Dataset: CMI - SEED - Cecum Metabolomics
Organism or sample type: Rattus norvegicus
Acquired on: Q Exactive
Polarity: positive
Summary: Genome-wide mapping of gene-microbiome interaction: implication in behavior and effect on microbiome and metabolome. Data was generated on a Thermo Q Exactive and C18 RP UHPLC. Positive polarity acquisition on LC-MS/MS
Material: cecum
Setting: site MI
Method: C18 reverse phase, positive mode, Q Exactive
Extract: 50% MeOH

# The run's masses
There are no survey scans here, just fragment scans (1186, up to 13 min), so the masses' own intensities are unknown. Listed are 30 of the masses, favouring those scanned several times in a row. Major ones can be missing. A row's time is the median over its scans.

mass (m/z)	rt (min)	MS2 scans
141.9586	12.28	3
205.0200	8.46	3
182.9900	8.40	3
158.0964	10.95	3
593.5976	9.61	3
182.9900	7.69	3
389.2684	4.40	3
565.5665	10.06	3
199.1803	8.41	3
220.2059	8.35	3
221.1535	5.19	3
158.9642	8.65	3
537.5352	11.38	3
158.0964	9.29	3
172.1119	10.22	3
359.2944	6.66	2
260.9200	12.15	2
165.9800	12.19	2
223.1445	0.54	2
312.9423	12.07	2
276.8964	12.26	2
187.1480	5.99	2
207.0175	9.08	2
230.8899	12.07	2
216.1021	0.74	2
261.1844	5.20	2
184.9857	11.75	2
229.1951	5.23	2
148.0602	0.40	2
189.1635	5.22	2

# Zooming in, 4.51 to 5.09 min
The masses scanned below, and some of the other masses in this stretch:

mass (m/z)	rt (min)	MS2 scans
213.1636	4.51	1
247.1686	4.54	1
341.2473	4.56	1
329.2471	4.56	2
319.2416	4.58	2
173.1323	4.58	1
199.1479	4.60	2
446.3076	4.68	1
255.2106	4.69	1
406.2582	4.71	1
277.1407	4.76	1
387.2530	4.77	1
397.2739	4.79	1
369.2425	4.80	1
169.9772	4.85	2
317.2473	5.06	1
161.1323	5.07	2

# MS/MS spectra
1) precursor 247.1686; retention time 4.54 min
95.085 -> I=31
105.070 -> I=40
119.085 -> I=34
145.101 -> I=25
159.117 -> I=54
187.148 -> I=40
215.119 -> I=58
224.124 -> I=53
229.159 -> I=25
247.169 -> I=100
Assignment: The ion is C16H23O2+. Confidence 0.98.
Annotated peaks: 247.169: C16H23O2+ (precursor); 229.159: C16H21O+; 187.148: C14H19+; 159.117: C12H15+; 145.101: C11H13+; 119.085: C9H11+; 105.070: C8H9+; 95.085: C7H11+

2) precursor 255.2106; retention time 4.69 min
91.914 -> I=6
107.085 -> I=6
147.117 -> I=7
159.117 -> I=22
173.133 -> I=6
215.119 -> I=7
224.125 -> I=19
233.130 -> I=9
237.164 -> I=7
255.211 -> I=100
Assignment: The ion is C19H27+. This scan alone may not settle the call.

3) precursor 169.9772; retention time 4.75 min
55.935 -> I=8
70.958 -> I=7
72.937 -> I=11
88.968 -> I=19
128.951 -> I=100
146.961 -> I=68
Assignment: Likely inorganic or metal-containing ion. Confidence 0.80.

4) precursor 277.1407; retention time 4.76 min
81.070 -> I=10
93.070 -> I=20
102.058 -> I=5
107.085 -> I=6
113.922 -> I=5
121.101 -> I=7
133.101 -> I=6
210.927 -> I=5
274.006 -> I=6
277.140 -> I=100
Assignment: Ion C14H22NaO4+, likely [M+Na]+ of C14H22O4; structure open. This ion alone may not settle the call. Confidence 0.85.
Annotated peaks: 277.140: C14H22NaO4+ (precursor); 133.101: C10H13+; 121.101: C9H13+; 107.085: C8H11+; 93.070: C7H9+; 81.070: C6H9+

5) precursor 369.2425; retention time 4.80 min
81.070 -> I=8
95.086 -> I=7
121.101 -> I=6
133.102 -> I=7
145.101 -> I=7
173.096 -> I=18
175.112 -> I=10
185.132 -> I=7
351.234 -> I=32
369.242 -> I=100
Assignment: The ion is C24H33O3+. Confidence 0.99.
Annotated peaks: 369.242: C24H33O3+ (precursor); 185.132: C14H17+; 175.112: C12H15O+; 173.096: C12H13O+; 145.101: C11H13+; 133.102: C10H13+; 121.101: C9H13+; 95.086: C7H11+; 81.070: C6H9+
Possible structures for C24H32O3 [M+H]+ (probability): 3-Oxochola-1,4,6-trien-24-oic acid, CC(CCC(=O)O)C1CCC2C3C=CC4=CC(=O)C=CC4(C)C3CCC12C 10%; CC12CCC(O)CC1=CC(=O)C1C2CCC2(C)C(C3=CCCC3)C(=O)CC12 5%; CC1C2C3C=CC4=CC(=O)CCC4(C)C3CCC2(C)C2(CCC(=O)O2)C1C 3%; something else 82%

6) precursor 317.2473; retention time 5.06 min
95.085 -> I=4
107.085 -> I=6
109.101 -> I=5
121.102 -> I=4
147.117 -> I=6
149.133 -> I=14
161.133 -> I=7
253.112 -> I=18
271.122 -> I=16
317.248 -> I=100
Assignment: Ion C21H33O2+, likely [M+H]+ of C21H32O2; structure open.

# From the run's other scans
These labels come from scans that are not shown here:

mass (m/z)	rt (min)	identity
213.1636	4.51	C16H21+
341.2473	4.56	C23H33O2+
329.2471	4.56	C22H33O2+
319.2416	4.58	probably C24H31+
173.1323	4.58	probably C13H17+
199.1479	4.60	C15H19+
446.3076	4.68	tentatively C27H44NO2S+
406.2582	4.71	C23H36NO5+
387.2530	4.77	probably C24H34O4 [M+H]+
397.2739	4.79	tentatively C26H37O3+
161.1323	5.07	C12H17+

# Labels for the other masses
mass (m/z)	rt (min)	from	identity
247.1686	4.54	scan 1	C16H23O2+
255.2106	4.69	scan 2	probably C19H27+
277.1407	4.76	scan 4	probably C14H22O4 [M+Na]+
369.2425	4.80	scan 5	C24H33O3+
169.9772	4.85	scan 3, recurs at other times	probably an inorganic or metal-containing ion (perhaps background, or a peak's tail)
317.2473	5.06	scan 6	probably C21H32O2 [M+H]+